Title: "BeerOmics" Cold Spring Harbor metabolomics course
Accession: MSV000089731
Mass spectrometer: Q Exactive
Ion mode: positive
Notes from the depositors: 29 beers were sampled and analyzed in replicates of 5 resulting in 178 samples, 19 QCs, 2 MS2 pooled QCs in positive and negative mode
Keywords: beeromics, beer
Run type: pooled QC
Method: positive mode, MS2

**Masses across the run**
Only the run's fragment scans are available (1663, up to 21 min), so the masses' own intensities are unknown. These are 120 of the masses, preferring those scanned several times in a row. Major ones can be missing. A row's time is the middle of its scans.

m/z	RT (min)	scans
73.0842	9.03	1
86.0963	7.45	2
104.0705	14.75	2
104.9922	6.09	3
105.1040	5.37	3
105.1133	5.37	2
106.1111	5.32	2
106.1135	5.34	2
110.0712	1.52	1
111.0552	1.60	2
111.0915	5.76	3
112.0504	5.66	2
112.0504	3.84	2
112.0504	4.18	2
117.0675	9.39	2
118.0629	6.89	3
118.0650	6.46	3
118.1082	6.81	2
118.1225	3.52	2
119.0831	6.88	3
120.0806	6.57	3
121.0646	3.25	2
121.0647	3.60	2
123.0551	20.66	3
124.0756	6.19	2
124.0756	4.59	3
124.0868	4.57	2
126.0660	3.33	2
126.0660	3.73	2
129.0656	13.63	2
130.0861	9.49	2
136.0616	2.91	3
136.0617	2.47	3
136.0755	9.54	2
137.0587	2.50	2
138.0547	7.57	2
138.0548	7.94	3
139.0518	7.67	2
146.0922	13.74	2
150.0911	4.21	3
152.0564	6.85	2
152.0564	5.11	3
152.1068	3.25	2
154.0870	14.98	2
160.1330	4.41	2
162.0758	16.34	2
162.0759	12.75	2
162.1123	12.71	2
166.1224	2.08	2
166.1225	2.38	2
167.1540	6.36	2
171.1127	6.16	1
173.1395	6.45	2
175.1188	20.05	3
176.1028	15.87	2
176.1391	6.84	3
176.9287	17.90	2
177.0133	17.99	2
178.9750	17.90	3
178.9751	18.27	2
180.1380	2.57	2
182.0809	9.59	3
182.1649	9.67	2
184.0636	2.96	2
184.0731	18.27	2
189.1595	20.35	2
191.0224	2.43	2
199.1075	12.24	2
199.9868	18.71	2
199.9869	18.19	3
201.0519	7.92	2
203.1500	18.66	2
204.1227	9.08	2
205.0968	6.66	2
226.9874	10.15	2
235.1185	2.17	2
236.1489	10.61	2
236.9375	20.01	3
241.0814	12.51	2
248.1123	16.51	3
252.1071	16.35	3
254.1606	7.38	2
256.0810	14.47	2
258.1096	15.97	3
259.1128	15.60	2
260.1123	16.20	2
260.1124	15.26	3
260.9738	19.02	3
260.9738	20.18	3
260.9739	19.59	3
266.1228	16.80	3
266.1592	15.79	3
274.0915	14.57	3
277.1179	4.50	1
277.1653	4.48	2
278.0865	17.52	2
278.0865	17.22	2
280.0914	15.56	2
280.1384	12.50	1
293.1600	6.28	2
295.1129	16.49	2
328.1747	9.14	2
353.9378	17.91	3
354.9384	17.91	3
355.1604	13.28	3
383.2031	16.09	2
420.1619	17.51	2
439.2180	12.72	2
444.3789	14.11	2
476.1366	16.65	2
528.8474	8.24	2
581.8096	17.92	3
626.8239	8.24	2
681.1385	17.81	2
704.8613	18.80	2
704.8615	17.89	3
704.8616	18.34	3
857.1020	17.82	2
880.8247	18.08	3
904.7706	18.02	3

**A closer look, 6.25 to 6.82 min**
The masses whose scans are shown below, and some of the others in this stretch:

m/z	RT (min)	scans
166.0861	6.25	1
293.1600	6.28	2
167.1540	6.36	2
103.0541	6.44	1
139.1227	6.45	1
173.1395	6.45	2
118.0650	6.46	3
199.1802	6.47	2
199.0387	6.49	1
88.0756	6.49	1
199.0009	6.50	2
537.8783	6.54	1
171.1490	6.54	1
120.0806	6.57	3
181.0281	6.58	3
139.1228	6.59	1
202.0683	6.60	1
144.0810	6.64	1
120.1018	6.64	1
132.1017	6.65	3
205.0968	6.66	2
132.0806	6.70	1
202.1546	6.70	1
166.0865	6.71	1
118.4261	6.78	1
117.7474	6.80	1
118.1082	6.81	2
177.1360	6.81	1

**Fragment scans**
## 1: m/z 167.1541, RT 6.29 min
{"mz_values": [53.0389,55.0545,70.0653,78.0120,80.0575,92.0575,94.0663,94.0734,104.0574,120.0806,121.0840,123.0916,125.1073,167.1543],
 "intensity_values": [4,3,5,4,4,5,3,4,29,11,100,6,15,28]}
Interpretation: Best ion formula, uncertain: C10H19N2+. Much of the strong signal is not assigned to this ion.

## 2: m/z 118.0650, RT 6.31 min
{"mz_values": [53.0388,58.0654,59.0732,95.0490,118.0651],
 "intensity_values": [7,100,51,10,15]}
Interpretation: Composition C8H8N+; not identified further.

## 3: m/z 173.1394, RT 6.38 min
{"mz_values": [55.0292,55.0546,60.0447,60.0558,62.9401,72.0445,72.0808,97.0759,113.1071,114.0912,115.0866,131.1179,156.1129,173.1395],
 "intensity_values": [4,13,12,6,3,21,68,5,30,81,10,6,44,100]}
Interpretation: Likely Acetylagmatine, CC(=O)NCCCCNC(=N)N (C7H16N4O, [M+H]+). Confidence 0.79.
Fragment ions:
- 55.0292 C2H3N2+
- 55.0546 C4H7+
- 60.0447 C2H6NO+
- 72.0445 C3H6NO+
- 72.0808 C4H10N+
- 97.0759 C5H9N2+ loss of C2H8N2O
- 113.1071 C6H13N2+ loss of CH4N2O
- 114.0912 C6H12NO+ from *CCCCNC(C)=O
- 115.0866 C5H11N2O+ loss of C2H6N2
- 131.1179 C6H15N2O+ loss of CH2N2
- 156.1129 C7H14N3O+ loss of NH3
- 173.1395 C7H17N4O+ (precursor)
Possible structures for C7H16N4O [M+H]+ (probability):
- Acetylagmatine, CC(=O)NCCCCNC(=N)N: 79%
- other: 21%

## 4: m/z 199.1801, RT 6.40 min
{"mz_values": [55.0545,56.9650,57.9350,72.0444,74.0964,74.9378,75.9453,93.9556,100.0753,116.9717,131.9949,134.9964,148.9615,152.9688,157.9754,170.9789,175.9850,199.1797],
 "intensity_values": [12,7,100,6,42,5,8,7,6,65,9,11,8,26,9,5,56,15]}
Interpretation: Best ion formula, uncertain: C11H23N2O+. This spectrum alone may not be enough to confirm it. Much of the strong signal is not assigned to this ion.

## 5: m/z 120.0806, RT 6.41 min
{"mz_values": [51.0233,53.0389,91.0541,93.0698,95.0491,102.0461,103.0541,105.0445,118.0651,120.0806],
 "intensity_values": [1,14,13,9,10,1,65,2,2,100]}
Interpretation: Composition C8H10N+; not identified further. Confidence 1.00.
Fragment ions:
- 53.0389 C4H5+ loss of C4H5N
- 91.0541 C7H7+ loss of CH3N
- 93.0698 C7H9+ loss of HCN
- 103.0541 C8H7+ loss of NH3
- 120.0806 C8H10N+ (precursor)

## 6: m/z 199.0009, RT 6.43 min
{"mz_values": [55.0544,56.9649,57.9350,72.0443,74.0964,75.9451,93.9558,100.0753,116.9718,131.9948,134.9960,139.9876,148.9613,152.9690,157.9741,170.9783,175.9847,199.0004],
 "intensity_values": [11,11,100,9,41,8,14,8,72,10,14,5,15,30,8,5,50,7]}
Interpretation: Reads as inorganic or metal-containing ion. Confidence 0.80.

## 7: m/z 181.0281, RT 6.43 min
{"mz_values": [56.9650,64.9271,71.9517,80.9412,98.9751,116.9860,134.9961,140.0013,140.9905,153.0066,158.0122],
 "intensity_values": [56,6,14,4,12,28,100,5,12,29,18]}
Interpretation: Reads as calcium adduct ion (CaC6H9N2O2+). Confidence 0.56.

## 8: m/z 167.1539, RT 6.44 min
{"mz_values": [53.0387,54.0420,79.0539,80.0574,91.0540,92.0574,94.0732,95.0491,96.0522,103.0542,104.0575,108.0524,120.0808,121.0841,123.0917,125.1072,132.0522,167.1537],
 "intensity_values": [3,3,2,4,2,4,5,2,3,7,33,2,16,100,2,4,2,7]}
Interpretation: Best ion formula, uncertain: C10H19N2+. Much of the strong signal is not assigned to this ion.

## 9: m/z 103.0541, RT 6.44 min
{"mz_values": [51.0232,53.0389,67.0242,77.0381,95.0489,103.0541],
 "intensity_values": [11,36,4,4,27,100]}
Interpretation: Composition C8H7+; not identified further. Confidence 1.00.
Fragment ions:
- 51.0232 C4H3+ loss of C4H4
- 53.0389 C4H5+ loss of C4H2
- 77.0381 C6H5+ loss of C2H2
- 103.0541 C8H7+ (precursor)

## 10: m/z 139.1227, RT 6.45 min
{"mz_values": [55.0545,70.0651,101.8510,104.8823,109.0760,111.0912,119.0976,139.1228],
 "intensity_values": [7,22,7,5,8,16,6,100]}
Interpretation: Composition C8H15N2+; not identified further. Confidence 0.99.
Fragment ions:
- 55.0545 C4H7+ loss of C4H8N2
- 70.0651 C4H8N+ loss of C4H7N
- 109.0760 C6H9N2+ loss of C2H6
- 111.0912 C6H11N2+ loss of C2H4
- 139.1228 C8H15N2+ (precursor)

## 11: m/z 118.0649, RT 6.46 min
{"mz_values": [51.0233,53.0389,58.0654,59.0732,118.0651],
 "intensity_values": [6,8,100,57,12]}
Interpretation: Composition C8H8N+; not identified further.

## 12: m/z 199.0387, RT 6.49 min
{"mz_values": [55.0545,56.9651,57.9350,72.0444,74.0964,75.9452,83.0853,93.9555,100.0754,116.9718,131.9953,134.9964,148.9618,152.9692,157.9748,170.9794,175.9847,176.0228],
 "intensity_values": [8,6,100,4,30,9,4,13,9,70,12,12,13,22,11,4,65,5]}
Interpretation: Reads as inorganic or metal-containing ion. Confidence 0.80.

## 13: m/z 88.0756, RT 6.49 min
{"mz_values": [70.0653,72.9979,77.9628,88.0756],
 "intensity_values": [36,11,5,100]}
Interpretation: Ion C4H10NO+, likely [M+H]+ of C4H9NO; structure open. Confidence 0.97.
Fragment ions:
- 70.0653 C4H8N+ loss of H2O
- 88.0756 C4H10NO+ (precursor)
Possible structures for C4H9NO [M+H]+ (probability):
- 2-(1-Aziridinyl)ethanol, OCCN1CC1: 26%
- 3-aminobut-3-en-2-ol, C=C(N)C(C)O: 6%
- (1-methylaziridin-2-yl)methanol, CN1CC1CO: 5%
- other: 63%

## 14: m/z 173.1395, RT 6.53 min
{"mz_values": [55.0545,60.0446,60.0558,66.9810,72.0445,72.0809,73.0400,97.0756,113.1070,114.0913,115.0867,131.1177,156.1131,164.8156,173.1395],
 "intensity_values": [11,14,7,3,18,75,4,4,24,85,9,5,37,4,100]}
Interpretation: Likely Acetylagmatine, CC(=O)NCCCCNC(=N)N (C7H16N4O, [M+H]+). Confidence 0.79. Likely class: Carboxylic acids and derivatives.
Fragment ions:
- 55.0545 C4H7+
- 60.0446 C2H6NO+
- 72.0445 C3H6NO+
- 72.0809 C4H10N+
- 73.0400 C2H5N2O+
- 97.0756 C5H9N2+ loss of C2H8N2O
- 113.1070 C6H13N2+ loss of CH4N2O
- 114.0913 C6H12NO+ from *CCCCNC(C)=O
- 115.0867 C5H11N2O+ loss of C2H6N2
- 131.1177 C6H15N2O+ loss of CH2N2
- 156.1131 C7H14N3O+ loss of NH3
- 173.1395 C7H17N4O+ (precursor)
Possible structures for C7H16N4O [M+H]+ (probability):
- Acetylagmatine, CC(=O)NCCCCNC(=N)N: 79%
- other: 21%

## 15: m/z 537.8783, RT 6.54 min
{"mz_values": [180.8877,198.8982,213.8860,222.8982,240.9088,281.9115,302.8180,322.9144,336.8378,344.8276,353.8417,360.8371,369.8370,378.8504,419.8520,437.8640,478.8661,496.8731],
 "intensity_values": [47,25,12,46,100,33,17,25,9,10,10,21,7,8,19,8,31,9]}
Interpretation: Reads as inorganic or metal-containing ion. Confidence 0.80.

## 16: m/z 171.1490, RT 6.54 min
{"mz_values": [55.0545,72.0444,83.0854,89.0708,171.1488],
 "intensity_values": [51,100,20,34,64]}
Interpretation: Ion C9H19N2O+, likely [M+H]+ of C9H18N2O; structure open. Confidence 0.98.
Fragment ions:
- 55.0545 C4H7+
- 72.0444 C3H6NO+ loss of C6H13N
- 83.0854 C6H11+ loss of C3H8N2O
- 89.0708 C3H9N2O+ loss of C6H10
- 171.1488 C9H19N2O+ (precursor)
Possible structures for C9H18N2O [M+H]+ (probability):
- 3-Cyclohexyl-1,1-dimethylurea, CN(C)C(=O)NC1CCCCC1: 26%
- other: 74%

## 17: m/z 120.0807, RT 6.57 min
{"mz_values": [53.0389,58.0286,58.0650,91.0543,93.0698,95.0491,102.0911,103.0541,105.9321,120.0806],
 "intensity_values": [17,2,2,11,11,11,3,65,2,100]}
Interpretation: Composition C8H10N+; not identified further. Confidence 1.00.
Fragment ions:
- 53.0389 C4H5+ loss of C4H5N
- 91.0543 C7H7+ loss of CH3N
- 93.0698 C7H9+ loss of HCN
- 103.0541 C8H7+ loss of NH3
- 120.0806 C8H10N+ (precursor)

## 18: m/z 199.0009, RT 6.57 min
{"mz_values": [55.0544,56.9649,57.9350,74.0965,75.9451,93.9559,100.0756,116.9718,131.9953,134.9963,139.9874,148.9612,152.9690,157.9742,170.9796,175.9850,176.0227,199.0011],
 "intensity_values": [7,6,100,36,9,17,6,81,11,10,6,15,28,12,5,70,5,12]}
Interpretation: Reads as inorganic or metal-containing ion. Confidence 0.80.

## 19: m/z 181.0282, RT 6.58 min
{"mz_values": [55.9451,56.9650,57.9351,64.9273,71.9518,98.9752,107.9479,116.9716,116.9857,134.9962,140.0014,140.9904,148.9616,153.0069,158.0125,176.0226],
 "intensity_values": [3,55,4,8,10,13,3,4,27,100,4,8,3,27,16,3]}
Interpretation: Reads as calcium adduct ion (CaC6H9N2O2+). Confidence 0.56.

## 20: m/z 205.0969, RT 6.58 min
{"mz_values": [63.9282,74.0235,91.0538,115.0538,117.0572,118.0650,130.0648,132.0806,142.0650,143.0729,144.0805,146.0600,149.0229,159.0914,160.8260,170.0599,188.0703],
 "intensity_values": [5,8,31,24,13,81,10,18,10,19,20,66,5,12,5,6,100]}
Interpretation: Tryptophan, C11H12N2O2, [M+H]+, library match (level 2). SMILES NC(Cc1c[nH]c2ccccc12)C(=O)O.
Fragment ions:
- 91.0538 C7H7+
- 115.0538 C9H7+ loss of C2H6N2O2
- 117.0572 C8H7N+•
- 118.0650 C8H8N+ from *c1c[nH]c2ccccc12
- 130.0648 C9H8N+ indolylmethyl (quinolinium)
- 132.0806 C9H10N+ from *Cc1c[nH]c2ccccc12
- 142.0650 C10H8N+ loss of CH5NO2
- 143.0729 C10H9N+•
- 144.0805 C10H10N+ loss of CH3NO2
- 146.0600 C9H8NO+ loss of C2H5NO
- 159.0914 C10H11N2+ tryptophan immonium
- 170.0599 C11H8NO+ loss of H2O + NH3
- 188.0703 C11H10NO2+ loss of NH3

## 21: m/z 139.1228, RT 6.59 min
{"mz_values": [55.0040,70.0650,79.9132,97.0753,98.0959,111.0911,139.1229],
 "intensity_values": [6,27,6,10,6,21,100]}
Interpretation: Composition C8H15N2+; not identified further. Confidence 0.99.
Fragment ions:
- 70.0650 C4H8N+ loss of C4H7N
- 97.0753 C5H9N2+ loss of C3H6
- 98.0959 C6H12N+ loss of C2H3N
- 111.0911 C6H11N2+ loss of C2H4
- 139.1229 C8H15N2+ (precursor)

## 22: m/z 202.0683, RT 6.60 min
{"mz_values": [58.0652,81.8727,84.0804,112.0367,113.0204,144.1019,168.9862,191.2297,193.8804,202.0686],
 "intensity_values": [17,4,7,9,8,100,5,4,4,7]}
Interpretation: Low-mass fragments fit 58.0652 C3H8N+.

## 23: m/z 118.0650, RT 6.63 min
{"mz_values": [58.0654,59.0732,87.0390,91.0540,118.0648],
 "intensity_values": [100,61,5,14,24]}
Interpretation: Composition C8H8N+; not identified further. Possibly formed in the source.

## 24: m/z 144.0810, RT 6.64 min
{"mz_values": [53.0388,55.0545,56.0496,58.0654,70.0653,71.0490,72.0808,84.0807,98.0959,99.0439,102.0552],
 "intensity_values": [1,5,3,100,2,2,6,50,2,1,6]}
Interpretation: Best ion formula, uncertain: C10H10N+. Possibly formed in the source.

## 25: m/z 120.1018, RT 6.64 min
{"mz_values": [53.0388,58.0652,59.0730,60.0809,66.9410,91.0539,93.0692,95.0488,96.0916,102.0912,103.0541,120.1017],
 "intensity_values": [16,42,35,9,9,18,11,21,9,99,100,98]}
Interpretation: Ion C5H14NO2+, likely [M+H]+ of C5H13NO2; structure open. Confidence 0.82.
Fragment ions:
- 53.0388 C4H5+
- 58.0652 C3H8N+ loss of C2H6O2
- 60.0809 C3H10N+ loss of C2H4O2
- 102.0912 C5H12NO+ loss of H2O
- 120.1017 C5H14NO2+ (precursor)
Possible structures for C5H13NO2 [M+H]+ (probability):
- Methyldiethanolamine, CN(CCO)CCO: 24%
- other: 76%

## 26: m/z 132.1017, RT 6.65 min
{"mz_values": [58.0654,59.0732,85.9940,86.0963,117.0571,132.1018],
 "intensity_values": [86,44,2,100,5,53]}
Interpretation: Composition C6H14NO2+; not identified further. Confidence 1.00.
Fragment ions:
- 58.0654 C3H8N+ loss of C3H6O2
- 86.0963 C5H12N+ loss of CH2O2
- 132.1018 C6H14NO2+ (precursor)
Possible structures for C6H13NO2 [M+H]+ (probability):
- Alanine betaine, CC(C(=O)[O-])[N+](C)(C)C: 27%
- other: 73%

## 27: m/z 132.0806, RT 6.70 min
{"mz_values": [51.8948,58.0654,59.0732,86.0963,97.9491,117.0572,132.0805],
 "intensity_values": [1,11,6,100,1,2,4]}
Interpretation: Best ion formula, uncertain: C9H10N+. Much of the strong signal is not assigned to this ion.

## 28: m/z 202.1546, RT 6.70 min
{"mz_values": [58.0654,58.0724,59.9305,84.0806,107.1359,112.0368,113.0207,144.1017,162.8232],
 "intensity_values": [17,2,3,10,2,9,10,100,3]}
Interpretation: Composition C9H20N3O2+; not identified further. Confidence 0.97.
Fragment ions:
- 58.0654 C3H8N+
- 84.0806 C5H10N+
- 144.1017 C7H14NO2+ loss of C2H6N2

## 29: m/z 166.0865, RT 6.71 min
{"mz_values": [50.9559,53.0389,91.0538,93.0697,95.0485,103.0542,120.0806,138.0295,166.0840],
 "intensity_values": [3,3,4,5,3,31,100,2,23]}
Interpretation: [M+H]+ of C9H11NO2; probably Phenylalanine, NC(Cc1ccccc1)C(=O)O or a near isomer. Confidence 0.75. Likely class: Carboxylic acids and derivatives.
Fragment ions:
- 91.0538 C7H7+ loss of C2H5NO2
- 93.0697 C7H9+ loss of C2H3NO2
- 103.0542 C8H7+ loss of CH5NO2
- 120.0806 C8H10N+ loss of CH2O2
Possible structures for C9H11NO2 [M+H]+ (probability):
- Phenylalanine, NC(Cc1ccccc1)C(=O)O: 48%
- other: 52%

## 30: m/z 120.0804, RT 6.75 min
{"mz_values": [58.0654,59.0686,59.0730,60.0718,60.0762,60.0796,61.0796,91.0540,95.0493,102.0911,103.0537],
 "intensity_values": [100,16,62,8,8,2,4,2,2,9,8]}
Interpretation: Low-mass fragments fit 103.0537 C8H7+, 58.0654 C3H8N+. Ranked ion formulas (unconfirmed): C8H10N+ 0.95. Top candidate: [M+H]+ of C8H9N.

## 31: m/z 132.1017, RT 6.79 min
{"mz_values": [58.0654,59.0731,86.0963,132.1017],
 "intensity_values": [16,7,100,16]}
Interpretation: Ion C6H14NO2+, likely [M+H]+ of C6H13NO2; structure open. Confidence 0.90.
Fragment ions:
- 58.0654 C3H8N+ loss of C3H6O2
- 86.0963 C5H12N+ loss of CH2O2
- 132.1017 C6H14NO2+ (precursor)
Possible structures for C6H13NO2 [M+H]+ (probability):
- Alanine betaine, CC(C(=O)[O-])[N+](C)(C)C: 25%
- Leucine, CC(C)CC(N)C(=O)O: 6%
- Isoleucine, CCC(C)C(N)C(=O)O: 6%
- other: 63%

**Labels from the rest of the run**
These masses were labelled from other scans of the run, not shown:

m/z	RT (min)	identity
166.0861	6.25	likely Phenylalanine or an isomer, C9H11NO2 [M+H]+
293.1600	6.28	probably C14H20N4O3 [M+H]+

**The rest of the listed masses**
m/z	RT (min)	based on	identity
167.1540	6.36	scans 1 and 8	tentatively C10H19N2+ (the spectrum may be mixed)
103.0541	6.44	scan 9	C8H7+
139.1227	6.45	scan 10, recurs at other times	C8H15N2+ (perhaps background, or a peak's tail)
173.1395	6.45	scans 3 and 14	likely Acetylagmatine, C7H16N4O [M+H]+
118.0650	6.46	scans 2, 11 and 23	probably C8H8N+
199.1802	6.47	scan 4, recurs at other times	tentatively C11H23N2O+ (the spectrum may be mixed) (perhaps background, or a peak's tail)
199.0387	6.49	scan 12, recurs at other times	probably an inorganic or metal-containing ion (perhaps background, or a peak's tail)
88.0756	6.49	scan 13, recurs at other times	probably C4H9NO [M+H]+ (perhaps background, or a peak's tail)
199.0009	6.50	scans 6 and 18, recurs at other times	probably an inorganic or metal-containing ion (perhaps background, or a peak's tail)
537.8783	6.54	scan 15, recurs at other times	probably an inorganic or metal-containing ion (perhaps background, or a peak's tail)
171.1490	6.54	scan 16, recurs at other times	probably C9H18N2O [M+H]+ (perhaps background, or a peak's tail)
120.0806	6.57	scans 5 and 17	C8H10N+
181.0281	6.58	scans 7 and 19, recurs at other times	probably a calcium adduct ion (perhaps background, or a peak's tail)
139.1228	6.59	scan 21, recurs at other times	C8H15N2+ (perhaps background, or a peak's tail)
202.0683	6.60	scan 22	unknown
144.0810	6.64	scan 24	tentatively C10H10N+
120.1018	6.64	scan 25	probably C5H13NO2 [M+H]+
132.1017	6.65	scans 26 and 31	probably C6H13NO2 [M+H]+
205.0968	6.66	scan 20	putatively Tryptophan, C11H12N2O2 [M+H]+
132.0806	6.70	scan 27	tentatively C9H10N+ (the spectrum may be mixed)
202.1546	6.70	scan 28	C9H20N3O2+
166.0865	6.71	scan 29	likely Phenylalanine or an isomer, C9H11NO2 [M+H]+
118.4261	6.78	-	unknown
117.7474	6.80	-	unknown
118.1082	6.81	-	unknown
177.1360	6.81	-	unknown